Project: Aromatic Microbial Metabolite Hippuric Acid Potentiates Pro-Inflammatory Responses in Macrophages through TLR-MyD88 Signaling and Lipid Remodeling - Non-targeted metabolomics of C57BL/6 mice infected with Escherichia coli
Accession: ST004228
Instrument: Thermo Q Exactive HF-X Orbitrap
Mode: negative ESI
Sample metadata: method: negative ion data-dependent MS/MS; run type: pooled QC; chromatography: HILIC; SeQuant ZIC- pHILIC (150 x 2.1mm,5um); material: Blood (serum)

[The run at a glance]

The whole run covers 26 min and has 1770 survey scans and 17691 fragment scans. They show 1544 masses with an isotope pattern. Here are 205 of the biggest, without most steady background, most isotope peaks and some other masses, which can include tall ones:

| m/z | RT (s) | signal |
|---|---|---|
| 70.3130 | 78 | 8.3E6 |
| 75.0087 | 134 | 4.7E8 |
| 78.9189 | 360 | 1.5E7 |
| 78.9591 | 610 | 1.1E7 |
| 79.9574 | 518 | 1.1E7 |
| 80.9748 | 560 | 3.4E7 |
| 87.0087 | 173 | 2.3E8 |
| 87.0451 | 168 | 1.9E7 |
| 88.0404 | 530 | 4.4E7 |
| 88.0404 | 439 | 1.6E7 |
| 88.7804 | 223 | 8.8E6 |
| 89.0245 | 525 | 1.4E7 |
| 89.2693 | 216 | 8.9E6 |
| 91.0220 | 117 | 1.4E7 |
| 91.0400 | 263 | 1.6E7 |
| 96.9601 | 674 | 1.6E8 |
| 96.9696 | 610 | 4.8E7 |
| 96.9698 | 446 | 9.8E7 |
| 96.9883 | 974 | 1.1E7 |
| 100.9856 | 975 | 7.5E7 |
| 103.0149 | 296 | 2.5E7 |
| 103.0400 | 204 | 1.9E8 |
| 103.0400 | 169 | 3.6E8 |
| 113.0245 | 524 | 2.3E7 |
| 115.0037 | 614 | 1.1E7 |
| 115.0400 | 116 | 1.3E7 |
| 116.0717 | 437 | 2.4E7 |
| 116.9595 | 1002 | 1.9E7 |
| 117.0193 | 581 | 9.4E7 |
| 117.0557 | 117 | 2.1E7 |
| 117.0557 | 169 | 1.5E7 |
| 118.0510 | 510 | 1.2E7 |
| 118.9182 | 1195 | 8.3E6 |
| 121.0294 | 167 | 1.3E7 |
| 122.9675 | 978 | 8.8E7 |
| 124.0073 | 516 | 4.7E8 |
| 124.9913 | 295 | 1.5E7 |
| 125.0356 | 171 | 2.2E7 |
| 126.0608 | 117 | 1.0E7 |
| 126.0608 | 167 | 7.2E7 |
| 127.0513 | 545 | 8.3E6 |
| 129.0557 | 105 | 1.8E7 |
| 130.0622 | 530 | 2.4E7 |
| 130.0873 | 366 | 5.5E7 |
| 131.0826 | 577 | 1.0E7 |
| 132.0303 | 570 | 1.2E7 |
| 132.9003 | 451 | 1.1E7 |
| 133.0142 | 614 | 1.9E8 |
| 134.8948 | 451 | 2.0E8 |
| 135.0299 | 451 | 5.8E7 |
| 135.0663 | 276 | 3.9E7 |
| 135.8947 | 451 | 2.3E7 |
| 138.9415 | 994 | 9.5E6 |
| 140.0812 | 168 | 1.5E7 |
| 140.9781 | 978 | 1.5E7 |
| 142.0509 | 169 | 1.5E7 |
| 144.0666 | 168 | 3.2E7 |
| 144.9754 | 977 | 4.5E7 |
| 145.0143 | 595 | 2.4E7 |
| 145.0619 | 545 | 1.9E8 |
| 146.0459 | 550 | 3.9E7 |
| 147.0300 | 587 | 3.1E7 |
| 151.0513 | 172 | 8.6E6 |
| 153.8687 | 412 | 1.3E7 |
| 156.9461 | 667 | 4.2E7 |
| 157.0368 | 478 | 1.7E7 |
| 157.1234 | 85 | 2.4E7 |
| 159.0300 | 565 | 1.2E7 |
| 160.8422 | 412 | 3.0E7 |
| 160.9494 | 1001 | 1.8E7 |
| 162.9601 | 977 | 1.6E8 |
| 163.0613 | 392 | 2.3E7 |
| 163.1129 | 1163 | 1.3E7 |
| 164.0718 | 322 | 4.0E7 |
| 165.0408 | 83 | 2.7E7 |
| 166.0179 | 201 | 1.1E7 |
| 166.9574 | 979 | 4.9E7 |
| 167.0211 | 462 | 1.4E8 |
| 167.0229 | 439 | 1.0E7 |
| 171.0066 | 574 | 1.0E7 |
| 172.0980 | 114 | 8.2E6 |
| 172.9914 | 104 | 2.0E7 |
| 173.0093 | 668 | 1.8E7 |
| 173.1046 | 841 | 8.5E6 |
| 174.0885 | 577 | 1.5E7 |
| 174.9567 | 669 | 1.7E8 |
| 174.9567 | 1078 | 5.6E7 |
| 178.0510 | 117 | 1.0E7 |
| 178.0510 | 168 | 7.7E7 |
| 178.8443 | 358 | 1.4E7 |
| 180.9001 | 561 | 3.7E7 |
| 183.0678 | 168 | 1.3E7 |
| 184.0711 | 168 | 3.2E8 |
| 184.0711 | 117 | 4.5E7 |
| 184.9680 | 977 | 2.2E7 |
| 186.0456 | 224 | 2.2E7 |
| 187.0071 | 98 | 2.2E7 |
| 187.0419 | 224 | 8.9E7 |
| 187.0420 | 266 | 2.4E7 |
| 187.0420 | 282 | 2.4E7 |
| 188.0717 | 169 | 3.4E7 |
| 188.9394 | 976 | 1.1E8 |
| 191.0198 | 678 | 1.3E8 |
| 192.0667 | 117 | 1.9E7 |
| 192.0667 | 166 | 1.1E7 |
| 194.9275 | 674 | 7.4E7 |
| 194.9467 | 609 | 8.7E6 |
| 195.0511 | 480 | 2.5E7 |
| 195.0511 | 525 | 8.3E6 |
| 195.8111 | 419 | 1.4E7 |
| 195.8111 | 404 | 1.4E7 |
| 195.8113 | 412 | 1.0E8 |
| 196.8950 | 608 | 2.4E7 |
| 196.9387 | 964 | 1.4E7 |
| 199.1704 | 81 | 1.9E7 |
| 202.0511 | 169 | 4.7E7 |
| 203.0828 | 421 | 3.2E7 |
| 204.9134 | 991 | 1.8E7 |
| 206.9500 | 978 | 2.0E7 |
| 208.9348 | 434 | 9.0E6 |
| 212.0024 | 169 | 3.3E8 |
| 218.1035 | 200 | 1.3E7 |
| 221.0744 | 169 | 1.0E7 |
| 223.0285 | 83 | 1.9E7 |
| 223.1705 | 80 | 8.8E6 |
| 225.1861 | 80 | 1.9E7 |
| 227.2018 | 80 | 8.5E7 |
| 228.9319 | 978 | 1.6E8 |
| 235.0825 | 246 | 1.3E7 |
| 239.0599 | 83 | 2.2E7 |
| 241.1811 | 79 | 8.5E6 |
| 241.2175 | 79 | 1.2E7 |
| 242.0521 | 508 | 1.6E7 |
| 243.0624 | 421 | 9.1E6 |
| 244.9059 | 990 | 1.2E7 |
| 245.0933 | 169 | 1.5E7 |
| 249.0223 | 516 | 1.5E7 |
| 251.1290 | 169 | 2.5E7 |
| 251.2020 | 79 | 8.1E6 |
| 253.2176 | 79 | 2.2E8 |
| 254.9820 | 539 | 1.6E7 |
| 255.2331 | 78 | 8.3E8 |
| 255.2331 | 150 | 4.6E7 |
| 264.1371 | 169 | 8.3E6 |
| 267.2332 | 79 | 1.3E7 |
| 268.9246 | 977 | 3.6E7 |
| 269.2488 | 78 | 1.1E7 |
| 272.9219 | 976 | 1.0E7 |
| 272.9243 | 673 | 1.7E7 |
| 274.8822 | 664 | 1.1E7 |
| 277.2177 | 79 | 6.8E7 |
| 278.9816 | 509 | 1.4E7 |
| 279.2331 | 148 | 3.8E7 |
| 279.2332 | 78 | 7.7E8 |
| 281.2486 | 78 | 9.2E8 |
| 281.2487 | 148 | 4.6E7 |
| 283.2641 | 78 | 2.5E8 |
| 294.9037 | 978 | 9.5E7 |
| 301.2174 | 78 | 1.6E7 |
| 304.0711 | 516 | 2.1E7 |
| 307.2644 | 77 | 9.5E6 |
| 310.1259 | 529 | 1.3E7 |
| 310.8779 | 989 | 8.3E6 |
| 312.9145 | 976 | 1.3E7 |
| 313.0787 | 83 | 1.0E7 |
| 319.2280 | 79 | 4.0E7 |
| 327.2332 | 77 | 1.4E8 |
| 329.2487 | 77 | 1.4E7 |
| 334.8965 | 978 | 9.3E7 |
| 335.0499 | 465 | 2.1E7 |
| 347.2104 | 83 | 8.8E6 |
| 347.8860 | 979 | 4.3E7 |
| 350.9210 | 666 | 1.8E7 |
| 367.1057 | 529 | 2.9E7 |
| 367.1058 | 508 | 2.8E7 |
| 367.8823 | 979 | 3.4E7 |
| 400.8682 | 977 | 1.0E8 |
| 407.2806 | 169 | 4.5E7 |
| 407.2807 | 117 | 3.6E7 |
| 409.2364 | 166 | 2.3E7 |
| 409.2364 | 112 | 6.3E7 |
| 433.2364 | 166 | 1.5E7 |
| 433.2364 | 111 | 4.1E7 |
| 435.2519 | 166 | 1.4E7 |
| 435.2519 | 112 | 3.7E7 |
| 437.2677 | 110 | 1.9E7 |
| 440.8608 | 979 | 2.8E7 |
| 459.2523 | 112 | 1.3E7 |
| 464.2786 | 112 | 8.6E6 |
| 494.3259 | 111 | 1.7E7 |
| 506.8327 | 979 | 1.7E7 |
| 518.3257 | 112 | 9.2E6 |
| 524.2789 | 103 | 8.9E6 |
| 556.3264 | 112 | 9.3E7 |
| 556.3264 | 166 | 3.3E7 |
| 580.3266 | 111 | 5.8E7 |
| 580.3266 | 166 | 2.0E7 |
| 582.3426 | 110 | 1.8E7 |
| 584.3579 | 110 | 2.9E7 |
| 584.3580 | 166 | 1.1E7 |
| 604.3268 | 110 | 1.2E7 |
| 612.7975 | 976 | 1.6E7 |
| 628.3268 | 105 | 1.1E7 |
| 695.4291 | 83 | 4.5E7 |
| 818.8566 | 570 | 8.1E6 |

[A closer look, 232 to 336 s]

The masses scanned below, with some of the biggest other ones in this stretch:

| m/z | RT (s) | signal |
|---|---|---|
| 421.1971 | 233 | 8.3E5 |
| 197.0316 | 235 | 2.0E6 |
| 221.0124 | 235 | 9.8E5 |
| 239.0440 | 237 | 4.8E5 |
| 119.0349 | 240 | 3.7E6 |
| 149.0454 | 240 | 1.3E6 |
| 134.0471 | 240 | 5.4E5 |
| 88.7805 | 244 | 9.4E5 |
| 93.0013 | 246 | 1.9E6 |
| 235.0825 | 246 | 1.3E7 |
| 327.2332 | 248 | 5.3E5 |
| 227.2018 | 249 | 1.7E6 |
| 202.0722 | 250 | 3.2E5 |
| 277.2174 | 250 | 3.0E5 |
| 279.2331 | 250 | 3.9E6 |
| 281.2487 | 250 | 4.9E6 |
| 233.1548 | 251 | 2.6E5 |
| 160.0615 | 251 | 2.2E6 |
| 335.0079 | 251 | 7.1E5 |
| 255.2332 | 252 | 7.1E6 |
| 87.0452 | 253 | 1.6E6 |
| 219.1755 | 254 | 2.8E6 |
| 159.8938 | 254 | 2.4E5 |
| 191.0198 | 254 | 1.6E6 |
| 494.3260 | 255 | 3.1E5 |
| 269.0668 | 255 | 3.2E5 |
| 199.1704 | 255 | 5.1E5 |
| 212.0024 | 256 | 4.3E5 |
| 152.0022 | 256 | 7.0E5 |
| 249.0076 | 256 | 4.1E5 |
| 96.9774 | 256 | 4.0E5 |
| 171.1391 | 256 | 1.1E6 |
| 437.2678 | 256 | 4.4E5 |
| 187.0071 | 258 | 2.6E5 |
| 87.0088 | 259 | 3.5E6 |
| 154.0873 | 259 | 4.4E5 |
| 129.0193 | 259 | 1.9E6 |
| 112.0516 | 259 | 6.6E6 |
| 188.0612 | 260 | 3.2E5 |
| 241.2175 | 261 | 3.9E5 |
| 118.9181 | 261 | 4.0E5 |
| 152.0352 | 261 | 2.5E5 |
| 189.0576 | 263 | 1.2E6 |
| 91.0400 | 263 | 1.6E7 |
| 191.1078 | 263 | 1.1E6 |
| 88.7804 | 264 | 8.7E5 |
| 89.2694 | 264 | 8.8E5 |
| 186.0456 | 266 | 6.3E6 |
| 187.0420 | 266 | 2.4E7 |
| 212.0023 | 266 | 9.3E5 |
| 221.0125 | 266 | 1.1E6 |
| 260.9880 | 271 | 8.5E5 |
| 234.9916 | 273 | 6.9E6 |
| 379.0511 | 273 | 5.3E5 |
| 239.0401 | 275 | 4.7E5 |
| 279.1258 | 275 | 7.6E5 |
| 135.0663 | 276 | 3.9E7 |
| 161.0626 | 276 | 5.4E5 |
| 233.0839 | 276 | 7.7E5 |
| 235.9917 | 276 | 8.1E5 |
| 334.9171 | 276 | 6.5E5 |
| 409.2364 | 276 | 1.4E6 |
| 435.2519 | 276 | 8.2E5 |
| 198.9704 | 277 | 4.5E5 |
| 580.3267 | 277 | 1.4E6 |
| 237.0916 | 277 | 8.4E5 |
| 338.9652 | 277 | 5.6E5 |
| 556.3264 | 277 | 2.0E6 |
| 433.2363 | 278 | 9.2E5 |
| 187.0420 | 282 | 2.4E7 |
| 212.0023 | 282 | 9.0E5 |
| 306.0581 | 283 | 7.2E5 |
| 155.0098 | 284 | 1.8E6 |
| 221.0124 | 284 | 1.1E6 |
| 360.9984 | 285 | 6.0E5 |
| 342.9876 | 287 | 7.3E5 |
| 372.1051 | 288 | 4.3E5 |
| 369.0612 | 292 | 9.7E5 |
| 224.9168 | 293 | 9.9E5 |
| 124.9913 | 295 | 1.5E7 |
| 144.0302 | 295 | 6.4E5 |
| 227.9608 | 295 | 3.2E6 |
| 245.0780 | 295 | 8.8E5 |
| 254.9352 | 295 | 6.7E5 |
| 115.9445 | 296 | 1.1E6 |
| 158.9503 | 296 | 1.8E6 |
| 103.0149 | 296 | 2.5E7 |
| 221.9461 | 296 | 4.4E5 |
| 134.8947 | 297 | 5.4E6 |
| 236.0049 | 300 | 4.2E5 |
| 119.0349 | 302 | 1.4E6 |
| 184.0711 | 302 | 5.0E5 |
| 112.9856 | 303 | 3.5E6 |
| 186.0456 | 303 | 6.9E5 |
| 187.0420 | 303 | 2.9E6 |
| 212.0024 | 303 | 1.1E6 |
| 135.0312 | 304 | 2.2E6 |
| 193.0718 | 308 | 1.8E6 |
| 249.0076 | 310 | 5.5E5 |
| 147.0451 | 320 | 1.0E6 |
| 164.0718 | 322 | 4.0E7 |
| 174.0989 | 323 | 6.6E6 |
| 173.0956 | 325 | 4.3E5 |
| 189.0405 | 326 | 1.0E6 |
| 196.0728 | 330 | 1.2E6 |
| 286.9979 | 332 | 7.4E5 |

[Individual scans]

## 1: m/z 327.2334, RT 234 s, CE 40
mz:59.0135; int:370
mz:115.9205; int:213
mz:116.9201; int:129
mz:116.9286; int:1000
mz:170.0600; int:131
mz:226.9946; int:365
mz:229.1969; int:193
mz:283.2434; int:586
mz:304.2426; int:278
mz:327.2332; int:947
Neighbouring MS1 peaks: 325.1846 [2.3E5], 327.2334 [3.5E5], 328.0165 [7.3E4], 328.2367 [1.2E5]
Composition C22H31O2-; not identified further.

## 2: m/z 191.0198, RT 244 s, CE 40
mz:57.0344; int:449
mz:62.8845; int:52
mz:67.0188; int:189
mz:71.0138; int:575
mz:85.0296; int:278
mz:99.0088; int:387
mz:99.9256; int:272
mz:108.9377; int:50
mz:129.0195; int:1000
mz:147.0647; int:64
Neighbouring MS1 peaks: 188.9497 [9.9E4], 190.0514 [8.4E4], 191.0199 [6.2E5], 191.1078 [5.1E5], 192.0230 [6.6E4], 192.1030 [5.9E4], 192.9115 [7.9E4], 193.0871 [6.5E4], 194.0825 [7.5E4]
Ion C6H7O7-, likely [M-H]- of C6H8O7; structure open. Confidence 1.00.
Annotated peaks:
  129.0195 C5H5O4-
  99.0088 C4H3O3-
  85.0296 C4H5O2-
  71.0138 C3H3O2-
  67.0188 C4H3O-
  57.0344 C3H5O-

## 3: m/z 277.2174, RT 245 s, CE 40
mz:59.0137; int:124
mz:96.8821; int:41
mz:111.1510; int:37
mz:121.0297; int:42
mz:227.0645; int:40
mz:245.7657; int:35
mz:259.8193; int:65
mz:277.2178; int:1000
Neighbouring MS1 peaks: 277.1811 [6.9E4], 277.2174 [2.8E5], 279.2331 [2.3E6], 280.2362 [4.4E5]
Ion C18H29O2-, likely [M-H]- of C18H30O2; structure open.

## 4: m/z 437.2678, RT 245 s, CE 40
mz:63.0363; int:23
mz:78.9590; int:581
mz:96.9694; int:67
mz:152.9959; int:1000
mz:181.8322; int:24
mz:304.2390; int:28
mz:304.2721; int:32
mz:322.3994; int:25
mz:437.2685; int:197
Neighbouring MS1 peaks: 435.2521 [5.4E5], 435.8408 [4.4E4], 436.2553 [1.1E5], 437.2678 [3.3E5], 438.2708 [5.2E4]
Composition C21H42O7P-; not identified further. Confidence 1.00. Class: Glycerophospholipids.
Annotated peaks:
  437.2685 precursor
  152.9959 C3H6O5P-
  96.9694 H2O4P-
  78.9590 O3P-

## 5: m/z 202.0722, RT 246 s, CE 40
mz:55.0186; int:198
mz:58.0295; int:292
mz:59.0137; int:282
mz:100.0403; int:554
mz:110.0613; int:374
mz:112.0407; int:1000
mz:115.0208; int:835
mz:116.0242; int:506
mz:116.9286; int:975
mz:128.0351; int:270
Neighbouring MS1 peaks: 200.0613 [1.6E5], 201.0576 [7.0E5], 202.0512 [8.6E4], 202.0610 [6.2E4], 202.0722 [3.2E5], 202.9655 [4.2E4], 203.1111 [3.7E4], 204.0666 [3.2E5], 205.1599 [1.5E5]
Composition C8H12NO5-; not identified further. Confidence 0.92.
Annotated peaks:
  128.0351 C5H6NO3-
  112.0407 C5H6NO2-
  110.0613 C6H8NO-
  100.0403 C4H6NO2-
  59.0137 C2H3O2-
  58.0295 C2H4NO-
  55.0186 C3H3O-

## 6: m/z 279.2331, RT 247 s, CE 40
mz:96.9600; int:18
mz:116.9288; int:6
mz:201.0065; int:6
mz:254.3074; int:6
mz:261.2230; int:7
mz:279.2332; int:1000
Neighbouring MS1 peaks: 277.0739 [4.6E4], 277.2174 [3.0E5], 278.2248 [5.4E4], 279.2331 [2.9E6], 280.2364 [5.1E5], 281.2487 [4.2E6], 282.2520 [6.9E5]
Ion C18H31O2-, likely [M-H]- of C18H32O2; structure open.

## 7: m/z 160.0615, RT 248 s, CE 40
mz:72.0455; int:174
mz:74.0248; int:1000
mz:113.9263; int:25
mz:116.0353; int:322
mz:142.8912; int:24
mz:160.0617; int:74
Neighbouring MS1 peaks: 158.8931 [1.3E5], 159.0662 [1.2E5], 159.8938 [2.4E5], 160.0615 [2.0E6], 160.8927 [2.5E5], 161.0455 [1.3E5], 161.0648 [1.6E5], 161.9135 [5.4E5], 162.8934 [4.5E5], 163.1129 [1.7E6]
[M-H]- of C6H11NO4, probably N-acetyl-threonine, CC(=O)NC(C(=O)O)C(C)O. Confidence 0.82. Class: Carboxylic acids and derivatives.
Ranked candidates for C6H11NO4 [M-H]-:
  N-acetyl-threonine, CC(=O)NC(C(=O)O)C(C)O 82%
  not listed 18%
Annotated peaks:
  160.0617 precursor
  116.0353 C4H6NO3-
  74.0248 C2H4NO2- glycinate
  72.0455 C3H6NO-

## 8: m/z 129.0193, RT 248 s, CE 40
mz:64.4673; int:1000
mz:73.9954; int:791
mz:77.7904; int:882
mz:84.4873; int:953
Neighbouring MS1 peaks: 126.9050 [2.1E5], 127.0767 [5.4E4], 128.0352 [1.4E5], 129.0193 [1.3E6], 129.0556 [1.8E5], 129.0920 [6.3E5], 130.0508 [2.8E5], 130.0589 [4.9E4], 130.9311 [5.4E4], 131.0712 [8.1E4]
Tentative composition C5H5O4-. This scan alone may not settle the call.

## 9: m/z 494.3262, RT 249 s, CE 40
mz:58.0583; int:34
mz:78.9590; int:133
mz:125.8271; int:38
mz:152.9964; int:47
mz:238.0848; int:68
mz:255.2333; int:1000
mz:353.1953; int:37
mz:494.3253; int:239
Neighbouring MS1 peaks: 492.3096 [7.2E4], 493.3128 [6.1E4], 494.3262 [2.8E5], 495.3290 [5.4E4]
Ion C24H49NO7P-, likely [M-H]- of C24H50NO7P; structure open. Confidence 0.99. Class: Glycerophospholipids.
Annotated peaks:
  494.3253 precursor
  255.2333 C16H31O2-
  238.0848 C8H17NO5P-
  152.9964 C3H6O5P-
  78.9590 O3P-

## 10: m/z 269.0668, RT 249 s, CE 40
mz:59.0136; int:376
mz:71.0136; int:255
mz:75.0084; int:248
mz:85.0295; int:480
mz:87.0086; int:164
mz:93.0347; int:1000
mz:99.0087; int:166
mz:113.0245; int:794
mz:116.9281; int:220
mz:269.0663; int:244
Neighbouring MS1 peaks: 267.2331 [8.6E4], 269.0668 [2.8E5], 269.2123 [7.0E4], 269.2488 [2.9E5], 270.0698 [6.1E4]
Putatively Phenyl glucuronide (C12H14O7, [M-H]-): O=C(O)C1OC(Oc2ccccc2)C(O)C(O)C1O No standard was run, so an isomer is possible. (Organic oxygen compounds / Organooxygen compounds).
Annotated peaks:
  269.0663 precursor
  113.0245 C5H5O3-
  99.0087 C4H3O3-
  93.0347 C6H5O-
  87.0086 C3H3O3-
  85.0295 C4H5O2-
  75.0084 C2H3O3-
  71.0136 C3H3O2-
  59.0136 C2H3O2-

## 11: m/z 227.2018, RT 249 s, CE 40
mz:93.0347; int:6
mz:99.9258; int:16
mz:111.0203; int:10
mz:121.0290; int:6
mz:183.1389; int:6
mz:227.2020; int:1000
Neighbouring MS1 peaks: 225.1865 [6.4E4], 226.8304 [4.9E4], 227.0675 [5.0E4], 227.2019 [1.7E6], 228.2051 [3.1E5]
Ion C14H27O2-, likely [M-H]- of C14H28O2; structure open.

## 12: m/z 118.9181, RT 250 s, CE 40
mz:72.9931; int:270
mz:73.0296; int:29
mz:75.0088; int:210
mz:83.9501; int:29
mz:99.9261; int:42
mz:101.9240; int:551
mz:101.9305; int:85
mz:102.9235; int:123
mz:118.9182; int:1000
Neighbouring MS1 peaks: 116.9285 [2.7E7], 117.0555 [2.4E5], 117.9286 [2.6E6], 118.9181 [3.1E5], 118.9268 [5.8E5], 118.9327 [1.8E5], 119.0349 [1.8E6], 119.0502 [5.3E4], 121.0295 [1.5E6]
Likely inorganic or metal-containing ion. Confidence 0.80. The spectrum may be mixed.

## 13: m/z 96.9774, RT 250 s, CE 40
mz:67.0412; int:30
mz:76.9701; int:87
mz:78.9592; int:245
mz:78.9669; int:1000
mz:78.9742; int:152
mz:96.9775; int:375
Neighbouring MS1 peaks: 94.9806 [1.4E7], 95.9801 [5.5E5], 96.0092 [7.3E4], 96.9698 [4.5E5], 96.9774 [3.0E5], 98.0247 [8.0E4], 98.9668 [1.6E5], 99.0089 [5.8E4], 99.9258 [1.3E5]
Likely inorganic or metal-containing ion. Confidence 0.80. The spectrum may be mixed.

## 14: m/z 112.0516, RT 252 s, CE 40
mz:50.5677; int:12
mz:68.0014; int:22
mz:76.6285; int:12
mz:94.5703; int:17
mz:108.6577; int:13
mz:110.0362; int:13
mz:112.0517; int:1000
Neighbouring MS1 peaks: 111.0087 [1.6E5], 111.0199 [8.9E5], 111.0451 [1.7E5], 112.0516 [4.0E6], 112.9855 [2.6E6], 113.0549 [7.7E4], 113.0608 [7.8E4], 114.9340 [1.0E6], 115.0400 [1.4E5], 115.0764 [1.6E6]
Ion C4H6N3O-, likely [M-H]- of C4H7N3O; structure open.

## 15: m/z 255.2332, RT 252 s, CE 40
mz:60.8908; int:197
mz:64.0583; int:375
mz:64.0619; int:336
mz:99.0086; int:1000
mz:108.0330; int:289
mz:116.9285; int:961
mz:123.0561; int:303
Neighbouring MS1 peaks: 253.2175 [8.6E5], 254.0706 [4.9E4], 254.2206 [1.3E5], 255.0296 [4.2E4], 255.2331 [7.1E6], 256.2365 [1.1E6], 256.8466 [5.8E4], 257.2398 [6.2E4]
Tentative composition C16H31O2-. May be an in-source fragment. Some main peaks are unassigned, so the spectrum may be mixed.

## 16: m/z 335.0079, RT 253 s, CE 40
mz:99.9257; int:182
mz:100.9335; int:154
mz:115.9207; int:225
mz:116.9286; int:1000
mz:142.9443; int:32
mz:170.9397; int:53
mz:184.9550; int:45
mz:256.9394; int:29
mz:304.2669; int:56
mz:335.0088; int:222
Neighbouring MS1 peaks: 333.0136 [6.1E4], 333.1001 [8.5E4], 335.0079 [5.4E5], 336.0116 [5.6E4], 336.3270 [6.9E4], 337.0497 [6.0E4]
Likely inorganic or metal-containing ion. Confidence 0.80.

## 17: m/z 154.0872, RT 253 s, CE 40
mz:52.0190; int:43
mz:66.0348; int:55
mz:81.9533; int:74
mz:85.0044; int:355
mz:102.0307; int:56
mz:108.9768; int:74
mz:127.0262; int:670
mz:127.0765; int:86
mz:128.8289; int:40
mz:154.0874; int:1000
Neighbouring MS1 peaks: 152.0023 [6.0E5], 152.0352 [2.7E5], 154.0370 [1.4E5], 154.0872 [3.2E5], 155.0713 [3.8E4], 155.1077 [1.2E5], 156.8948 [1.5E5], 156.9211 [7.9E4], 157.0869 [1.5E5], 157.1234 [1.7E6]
Losses from the precursor: HCN to 127.0765. Formula: undetermined. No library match.

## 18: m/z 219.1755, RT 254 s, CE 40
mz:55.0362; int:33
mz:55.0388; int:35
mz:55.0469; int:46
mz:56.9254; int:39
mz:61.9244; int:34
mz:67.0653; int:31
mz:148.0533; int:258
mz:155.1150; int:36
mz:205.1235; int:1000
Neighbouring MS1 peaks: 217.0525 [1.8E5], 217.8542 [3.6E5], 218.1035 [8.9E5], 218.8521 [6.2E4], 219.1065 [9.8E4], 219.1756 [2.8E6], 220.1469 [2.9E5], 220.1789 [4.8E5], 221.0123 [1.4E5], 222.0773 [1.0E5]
Tentative composition C15H23O-. Some main peaks are unassigned, so the spectrum may be mixed.

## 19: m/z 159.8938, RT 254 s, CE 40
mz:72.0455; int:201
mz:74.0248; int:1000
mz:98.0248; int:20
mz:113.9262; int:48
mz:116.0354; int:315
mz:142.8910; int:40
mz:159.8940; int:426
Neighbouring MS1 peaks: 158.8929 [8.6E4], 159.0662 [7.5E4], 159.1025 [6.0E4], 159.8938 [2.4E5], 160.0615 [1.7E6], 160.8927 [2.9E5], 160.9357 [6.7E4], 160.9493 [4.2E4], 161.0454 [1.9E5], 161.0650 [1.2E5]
Formula: undetermined. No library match. The spectrum may be mixed.

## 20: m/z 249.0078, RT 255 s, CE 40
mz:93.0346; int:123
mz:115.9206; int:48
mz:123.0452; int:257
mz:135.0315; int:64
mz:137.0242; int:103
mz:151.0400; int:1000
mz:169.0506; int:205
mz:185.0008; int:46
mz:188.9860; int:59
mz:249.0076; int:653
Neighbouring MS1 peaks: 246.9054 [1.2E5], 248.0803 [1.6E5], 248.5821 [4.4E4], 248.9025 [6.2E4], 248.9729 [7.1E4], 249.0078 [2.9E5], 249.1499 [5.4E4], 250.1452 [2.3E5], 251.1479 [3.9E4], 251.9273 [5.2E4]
Ion C8H9O7S-, likely [M-H]- of C8H10O7S; structure open. Confidence 0.99. Class: Organic sulfuric acids and derivatives.
Ranked candidates for C8H10O7S [M-H]-:
  O=S(=O)(O)Oc1cc(C(O)CO)ccc1O (in silico) 9%
  3,4-Dihydroxyphenylglycol O-sulfate, O=S(=O)(O)Oc1ccc(C(O)CO)cc1O 9%
  not listed 82%
Annotated peaks:
  249.0076 precursor
  188.9860 C6H5O5S-
  169.0506 C8H9O4-
  151.0400 C8H7O3-
  137.0242 C7H5O3-
  123.0452 C7H7O2-
  93.0346 C6H5O-

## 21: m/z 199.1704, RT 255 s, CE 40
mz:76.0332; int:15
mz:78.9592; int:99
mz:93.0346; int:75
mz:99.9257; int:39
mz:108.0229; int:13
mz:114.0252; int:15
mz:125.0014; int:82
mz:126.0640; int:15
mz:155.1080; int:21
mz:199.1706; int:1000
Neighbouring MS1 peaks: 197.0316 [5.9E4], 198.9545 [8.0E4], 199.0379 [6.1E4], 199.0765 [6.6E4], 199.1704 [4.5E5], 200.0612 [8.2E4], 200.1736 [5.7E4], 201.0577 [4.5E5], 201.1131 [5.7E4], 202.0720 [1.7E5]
Tentative composition C12H23O2-.

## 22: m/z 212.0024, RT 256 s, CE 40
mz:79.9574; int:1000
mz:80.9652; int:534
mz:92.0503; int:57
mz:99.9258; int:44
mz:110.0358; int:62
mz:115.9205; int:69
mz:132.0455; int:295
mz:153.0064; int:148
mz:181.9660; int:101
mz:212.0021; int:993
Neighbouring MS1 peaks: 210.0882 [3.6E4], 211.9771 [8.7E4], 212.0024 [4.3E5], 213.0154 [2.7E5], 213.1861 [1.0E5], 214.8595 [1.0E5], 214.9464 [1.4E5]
[M-H]- of C8H7NO4S, probably Indoxyl sulfate, O=S(=O)(O)Oc1c[nH]c2ccccc12. Confidence 0.72. Class: Organic sulfuric acids and derivatives.
Ranked candidates for C8H7NO4S [M-H]-:
  Indoxyl sulfate, O=S(=O)(O)Oc1c[nH]c2ccccc12 72%
  3-hydroxyindole-1-sulfonic acid, O=S(=O)(O)n1cc(O)c2ccccc21 3%
  not listed 25%
Annotated peaks:
  212.0021 precursor
  132.0455 C8H6NO-
  92.0503 C6H6N-
  80.9652 HO3S-

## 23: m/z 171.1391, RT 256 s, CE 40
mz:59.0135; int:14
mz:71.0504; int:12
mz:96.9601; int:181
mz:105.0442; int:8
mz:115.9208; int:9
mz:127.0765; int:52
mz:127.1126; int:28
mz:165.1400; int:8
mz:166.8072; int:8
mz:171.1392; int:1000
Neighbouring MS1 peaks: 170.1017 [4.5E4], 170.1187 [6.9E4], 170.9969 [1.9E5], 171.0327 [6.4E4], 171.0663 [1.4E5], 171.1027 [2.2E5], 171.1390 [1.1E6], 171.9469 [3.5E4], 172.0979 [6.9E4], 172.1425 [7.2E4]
Ion C10H19O2-, likely [M-H]- of C10H20O2; structure open.

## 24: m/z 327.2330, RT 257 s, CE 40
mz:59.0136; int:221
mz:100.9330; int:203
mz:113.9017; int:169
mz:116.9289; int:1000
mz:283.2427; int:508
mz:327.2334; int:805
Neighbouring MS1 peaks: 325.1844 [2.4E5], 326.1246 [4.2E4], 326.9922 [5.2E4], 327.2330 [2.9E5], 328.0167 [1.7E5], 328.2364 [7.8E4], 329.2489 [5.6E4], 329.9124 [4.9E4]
Ion C22H31O2-, likely [M-H]- of C22H32O2; structure open.

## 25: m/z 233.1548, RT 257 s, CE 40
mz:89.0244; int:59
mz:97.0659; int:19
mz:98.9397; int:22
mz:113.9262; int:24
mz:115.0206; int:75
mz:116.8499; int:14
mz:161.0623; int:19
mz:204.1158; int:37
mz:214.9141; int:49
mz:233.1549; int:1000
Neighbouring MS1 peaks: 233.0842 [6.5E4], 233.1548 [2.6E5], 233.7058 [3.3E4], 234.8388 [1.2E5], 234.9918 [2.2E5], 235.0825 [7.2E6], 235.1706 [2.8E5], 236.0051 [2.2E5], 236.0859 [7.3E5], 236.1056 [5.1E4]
Tentative composition C15H21O2-.

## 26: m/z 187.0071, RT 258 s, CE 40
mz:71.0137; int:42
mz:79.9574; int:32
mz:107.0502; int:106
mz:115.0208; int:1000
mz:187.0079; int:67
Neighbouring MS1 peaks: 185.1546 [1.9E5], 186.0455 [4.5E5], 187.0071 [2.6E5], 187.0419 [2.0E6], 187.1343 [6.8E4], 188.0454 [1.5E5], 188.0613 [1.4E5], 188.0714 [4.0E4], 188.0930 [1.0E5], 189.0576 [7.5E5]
Formula: undetermined. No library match. The spectrum may be mixed.

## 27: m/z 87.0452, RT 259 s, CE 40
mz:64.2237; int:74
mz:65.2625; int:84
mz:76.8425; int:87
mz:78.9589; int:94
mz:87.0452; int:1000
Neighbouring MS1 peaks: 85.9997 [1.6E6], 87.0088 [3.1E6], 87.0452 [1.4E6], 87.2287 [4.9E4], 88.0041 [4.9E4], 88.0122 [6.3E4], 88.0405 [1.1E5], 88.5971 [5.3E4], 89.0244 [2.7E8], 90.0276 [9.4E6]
Composition C4H7O2-; not identified further. This scan alone may not settle the call. The spectrum may be mixed.

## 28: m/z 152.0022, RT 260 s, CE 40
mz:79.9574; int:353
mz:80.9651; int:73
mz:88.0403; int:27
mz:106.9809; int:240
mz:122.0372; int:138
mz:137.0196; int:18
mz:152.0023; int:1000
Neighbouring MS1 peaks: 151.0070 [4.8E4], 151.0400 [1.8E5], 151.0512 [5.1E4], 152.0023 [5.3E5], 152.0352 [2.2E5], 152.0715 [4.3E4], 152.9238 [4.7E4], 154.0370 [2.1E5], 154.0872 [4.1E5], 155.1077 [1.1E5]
Ion C3H6NO4S-, likely [M-H]- of C3H7NO4S; structure open. Confidence 0.99. Class: Organic sulfonic acids and derivatives.
Ranked candidates for C3H7NO4S [M-H]-:
  2-formamidoethanesulfonic acid, O=CNCCS(=O)(=O)O (in silico) 16%
  not listed 84%
Annotated peaks:
  152.0023 precursor
  106.9809 C2H3O3S-
  88.0403 C3H6NO2-
  80.9651 HO3S-

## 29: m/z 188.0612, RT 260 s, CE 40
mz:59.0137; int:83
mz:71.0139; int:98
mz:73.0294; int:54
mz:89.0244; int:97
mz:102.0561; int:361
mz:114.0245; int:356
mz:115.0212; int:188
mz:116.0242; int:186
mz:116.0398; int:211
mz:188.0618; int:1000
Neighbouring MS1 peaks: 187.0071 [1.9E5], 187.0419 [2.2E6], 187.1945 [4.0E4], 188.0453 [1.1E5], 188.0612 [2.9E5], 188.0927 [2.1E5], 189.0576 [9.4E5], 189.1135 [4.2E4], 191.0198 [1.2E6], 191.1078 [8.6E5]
Formula: undetermined. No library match. The spectrum may be mixed.

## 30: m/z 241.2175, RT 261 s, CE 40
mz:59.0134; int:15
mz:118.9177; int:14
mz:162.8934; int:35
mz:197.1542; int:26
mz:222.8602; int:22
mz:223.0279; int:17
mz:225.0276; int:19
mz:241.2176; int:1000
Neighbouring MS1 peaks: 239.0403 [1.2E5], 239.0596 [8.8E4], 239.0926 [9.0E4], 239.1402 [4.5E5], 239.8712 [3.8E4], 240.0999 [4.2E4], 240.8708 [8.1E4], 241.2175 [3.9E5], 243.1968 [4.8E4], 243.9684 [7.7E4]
Ion C15H29O2-, likely [M-H]- of C15H30O2; structure open.

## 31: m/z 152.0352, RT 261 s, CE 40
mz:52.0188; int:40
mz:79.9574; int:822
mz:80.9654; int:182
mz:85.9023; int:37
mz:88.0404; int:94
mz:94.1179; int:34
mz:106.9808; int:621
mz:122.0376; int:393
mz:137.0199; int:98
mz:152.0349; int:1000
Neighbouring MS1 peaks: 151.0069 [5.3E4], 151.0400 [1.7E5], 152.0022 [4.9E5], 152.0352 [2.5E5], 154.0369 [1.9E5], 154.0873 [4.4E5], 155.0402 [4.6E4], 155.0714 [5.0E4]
Ion C7H6NO3-, likely [M-H]- of C7H7NO3; structure open. The spectrum may be mixed.

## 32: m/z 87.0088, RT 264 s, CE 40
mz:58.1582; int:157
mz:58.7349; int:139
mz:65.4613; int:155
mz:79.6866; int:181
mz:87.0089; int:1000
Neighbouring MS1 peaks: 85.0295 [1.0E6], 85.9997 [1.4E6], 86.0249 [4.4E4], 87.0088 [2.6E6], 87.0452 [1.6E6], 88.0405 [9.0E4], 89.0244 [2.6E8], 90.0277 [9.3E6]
Composition C3H3O3-; not identified further. May be an in-source fragment.

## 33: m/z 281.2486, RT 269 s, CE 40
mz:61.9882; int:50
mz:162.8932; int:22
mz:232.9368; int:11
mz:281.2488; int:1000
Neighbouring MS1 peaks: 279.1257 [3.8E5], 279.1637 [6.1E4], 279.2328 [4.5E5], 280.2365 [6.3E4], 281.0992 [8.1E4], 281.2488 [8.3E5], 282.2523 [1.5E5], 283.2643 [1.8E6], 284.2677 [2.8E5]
Tentative composition C18H33O2-.

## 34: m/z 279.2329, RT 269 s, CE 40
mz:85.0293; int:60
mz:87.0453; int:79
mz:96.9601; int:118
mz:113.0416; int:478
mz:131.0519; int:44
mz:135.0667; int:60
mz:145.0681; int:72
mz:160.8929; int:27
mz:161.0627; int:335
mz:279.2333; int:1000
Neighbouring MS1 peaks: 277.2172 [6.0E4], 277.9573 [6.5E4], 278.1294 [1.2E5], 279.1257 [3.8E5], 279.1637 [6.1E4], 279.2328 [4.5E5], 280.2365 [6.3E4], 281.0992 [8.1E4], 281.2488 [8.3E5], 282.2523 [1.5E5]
Formula: undetermined. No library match.

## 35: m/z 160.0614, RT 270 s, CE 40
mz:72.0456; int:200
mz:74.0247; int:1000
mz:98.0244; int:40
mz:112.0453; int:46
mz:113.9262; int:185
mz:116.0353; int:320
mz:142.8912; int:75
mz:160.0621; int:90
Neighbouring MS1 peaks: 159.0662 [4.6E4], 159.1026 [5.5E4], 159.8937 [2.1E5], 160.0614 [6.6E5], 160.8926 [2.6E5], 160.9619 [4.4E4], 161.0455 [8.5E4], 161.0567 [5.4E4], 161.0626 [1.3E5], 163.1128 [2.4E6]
[M-H]- of C6H11NO4, probably N-acetyl-threonine, CC(=O)NC(C(=O)O)C(C)O. Confidence 0.81. Class: Carboxylic acids and derivatives.
Ranked candidates for C6H11NO4 [M-H]-:
  N-acetyl-threonine, CC(=O)NC(C(=O)O)C(C)O 81%
  not listed 19%
Annotated peaks:
  160.0621 precursor
  116.0353 C4H6NO3-
  74.0247 C2H4NO2- glycinate
  72.0456 C3H6NO-

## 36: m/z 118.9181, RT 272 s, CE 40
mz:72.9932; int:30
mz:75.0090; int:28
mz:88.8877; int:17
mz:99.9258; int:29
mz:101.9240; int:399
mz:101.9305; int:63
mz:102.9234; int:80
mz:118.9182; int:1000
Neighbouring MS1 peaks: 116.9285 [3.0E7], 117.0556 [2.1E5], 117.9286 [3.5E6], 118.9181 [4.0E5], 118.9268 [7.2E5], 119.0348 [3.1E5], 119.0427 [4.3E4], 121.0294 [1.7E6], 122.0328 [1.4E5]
Likely inorganic or metal-containing ion. Confidence 0.80. The spectrum may be mixed.

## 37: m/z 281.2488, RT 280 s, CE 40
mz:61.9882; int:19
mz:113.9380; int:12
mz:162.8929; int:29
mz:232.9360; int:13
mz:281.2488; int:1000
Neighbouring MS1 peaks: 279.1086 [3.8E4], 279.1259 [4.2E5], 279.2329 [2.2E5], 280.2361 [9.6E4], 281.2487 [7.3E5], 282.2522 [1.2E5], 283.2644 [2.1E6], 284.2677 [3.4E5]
Composition C18H33O2-; not identified further.

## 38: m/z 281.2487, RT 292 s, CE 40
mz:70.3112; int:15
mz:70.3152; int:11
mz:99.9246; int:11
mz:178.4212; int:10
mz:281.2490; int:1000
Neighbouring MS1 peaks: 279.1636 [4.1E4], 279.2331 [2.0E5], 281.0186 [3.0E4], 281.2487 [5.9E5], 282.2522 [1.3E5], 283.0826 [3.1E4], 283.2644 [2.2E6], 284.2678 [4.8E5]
Tentative composition C18H33O2-. This scan alone may not settle the call.

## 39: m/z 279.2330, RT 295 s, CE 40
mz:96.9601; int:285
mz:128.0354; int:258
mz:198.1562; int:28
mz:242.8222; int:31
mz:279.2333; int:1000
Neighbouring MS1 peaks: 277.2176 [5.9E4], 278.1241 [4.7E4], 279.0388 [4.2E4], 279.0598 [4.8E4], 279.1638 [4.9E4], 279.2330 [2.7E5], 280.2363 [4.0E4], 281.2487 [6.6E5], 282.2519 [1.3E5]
Tentative composition C18H31O2-.

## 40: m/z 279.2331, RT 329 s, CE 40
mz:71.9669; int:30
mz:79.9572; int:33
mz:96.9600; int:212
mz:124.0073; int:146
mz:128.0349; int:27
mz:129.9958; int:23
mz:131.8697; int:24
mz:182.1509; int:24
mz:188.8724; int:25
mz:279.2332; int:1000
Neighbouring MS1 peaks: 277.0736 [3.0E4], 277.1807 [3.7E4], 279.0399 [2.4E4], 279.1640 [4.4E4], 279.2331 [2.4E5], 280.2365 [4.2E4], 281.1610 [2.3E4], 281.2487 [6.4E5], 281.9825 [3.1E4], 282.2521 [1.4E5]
Tentative composition C18H31O2-.

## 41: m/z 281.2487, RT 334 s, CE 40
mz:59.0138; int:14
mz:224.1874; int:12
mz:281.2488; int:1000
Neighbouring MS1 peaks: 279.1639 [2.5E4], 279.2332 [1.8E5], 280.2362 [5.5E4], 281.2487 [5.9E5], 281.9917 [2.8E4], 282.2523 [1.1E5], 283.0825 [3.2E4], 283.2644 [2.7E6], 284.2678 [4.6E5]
Tentative composition C18H33O2-. This scan alone may not settle the call. Confidence 0.82.
Annotated peaks:
  281.2488 precursor
  59.0138 C2H3O2-

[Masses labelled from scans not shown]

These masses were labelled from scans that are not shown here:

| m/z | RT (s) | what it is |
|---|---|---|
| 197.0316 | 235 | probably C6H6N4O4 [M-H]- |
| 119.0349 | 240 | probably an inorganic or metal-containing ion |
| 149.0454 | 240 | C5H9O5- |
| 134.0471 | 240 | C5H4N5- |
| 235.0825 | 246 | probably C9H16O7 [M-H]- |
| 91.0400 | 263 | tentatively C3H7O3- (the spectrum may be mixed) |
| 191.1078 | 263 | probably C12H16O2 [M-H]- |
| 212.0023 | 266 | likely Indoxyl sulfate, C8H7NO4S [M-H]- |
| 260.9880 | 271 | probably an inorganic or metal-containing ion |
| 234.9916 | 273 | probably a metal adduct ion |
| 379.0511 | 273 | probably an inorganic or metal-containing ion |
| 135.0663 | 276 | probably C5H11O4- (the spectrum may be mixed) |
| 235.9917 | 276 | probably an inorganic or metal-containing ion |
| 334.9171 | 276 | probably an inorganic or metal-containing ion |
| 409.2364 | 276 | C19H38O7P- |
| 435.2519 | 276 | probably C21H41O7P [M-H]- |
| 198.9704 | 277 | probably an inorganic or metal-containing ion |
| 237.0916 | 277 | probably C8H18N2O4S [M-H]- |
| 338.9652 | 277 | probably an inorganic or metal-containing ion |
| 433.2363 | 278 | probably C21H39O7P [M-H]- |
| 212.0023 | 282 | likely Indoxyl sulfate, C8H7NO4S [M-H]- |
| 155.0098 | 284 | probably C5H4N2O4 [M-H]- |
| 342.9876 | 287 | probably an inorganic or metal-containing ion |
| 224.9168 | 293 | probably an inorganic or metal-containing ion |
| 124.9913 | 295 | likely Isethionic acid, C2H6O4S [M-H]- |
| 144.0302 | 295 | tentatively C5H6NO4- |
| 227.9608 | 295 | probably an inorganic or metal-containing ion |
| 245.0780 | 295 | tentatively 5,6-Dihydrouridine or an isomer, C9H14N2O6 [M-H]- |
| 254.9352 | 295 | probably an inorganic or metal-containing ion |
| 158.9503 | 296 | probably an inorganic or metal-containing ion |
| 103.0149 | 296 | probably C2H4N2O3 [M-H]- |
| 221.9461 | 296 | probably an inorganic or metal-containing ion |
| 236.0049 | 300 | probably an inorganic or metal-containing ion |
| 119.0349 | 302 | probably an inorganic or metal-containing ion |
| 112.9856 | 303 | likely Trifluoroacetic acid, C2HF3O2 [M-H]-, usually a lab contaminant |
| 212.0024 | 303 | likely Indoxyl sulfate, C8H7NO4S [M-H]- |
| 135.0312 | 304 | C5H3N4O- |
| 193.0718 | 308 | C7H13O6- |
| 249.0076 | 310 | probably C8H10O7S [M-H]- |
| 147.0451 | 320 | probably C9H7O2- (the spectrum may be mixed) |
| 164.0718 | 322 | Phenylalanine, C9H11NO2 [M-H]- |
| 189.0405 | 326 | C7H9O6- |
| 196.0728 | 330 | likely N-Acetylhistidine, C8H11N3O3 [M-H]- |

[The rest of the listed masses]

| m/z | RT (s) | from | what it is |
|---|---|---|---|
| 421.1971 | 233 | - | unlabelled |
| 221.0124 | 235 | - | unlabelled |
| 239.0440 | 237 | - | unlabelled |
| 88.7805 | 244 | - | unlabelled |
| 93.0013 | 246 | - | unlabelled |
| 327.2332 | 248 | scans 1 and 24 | probably C22H32O2 [M-H]- |
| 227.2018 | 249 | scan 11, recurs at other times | probably C14H28O2 [M-H]- (perhaps background, or a peak's tail) |
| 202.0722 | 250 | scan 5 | C8H12NO5- |
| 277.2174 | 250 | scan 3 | probably C18H30O2 [M-H]- |
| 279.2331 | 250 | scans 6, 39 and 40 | probably C18H32O2 [M-H]- |
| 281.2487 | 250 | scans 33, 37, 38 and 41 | tentatively C18H33O2- |
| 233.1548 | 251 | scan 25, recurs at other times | tentatively C15H21O2- (perhaps background, or a peak's tail) |
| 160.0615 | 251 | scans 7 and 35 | likely N-acetyl-threonine, C6H11NO4 [M-H]- |
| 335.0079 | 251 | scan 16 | probably an inorganic or metal-containing ion |
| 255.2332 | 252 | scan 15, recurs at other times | tentatively C16H31O2- (the spectrum may be mixed) (perhaps background, or a peak's tail) |
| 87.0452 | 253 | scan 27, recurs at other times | probably C4H7O2- (the spectrum may be mixed) (perhaps background, or a peak's tail) |
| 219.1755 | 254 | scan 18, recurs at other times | tentatively C15H23O- (the spectrum may be mixed) (perhaps background, or a peak's tail) |
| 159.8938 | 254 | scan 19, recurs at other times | unlabelled (perhaps background, or a peak's tail) |
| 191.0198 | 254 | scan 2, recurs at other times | probably C6H8O7 [M-H]- (perhaps background, or a peak's tail) |
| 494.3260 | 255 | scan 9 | probably C24H50NO7P [M-H]- |
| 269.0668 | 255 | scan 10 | putatively Phenyl glucuronide or an isomer, C12H14O7 [M-H]- |
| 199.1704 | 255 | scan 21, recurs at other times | tentatively C12H23O2- (perhaps background, or a peak's tail) |
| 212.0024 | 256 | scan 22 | likely Indoxyl sulfate, C8H7NO4S [M-H]- |
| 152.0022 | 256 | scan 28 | probably C3H7NO4S [M-H]- |
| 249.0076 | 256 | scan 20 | probably C8H10O7S [M-H]- |
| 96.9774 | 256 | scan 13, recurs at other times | probably an inorganic or metal-containing ion (perhaps background, or a peak's tail) |
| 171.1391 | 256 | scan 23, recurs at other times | probably C10H20O2 [M-H]- (perhaps background, or a peak's tail) |
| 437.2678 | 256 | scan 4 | C21H42O7P- |
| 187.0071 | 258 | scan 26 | unlabelled |
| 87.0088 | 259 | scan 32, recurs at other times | probably C3H3O3- (perhaps background, or a peak's tail) |
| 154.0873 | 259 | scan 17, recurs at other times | unlabelled (perhaps background, or a peak's tail) |
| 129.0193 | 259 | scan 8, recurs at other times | tentatively C5H5O4- (perhaps background, or a peak's tail) |
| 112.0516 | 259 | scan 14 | probably C4H7N3O [M-H]- |
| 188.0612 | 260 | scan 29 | unlabelled |
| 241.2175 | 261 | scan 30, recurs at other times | probably C15H30O2 [M-H]- (perhaps background, or a peak's tail) |
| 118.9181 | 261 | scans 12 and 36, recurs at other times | probably an inorganic or metal-containing ion (perhaps background, or a peak's tail) |
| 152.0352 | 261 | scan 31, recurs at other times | probably C7H7NO3 [M-H]- (the spectrum may be mixed) (perhaps background, or a peak's tail) |
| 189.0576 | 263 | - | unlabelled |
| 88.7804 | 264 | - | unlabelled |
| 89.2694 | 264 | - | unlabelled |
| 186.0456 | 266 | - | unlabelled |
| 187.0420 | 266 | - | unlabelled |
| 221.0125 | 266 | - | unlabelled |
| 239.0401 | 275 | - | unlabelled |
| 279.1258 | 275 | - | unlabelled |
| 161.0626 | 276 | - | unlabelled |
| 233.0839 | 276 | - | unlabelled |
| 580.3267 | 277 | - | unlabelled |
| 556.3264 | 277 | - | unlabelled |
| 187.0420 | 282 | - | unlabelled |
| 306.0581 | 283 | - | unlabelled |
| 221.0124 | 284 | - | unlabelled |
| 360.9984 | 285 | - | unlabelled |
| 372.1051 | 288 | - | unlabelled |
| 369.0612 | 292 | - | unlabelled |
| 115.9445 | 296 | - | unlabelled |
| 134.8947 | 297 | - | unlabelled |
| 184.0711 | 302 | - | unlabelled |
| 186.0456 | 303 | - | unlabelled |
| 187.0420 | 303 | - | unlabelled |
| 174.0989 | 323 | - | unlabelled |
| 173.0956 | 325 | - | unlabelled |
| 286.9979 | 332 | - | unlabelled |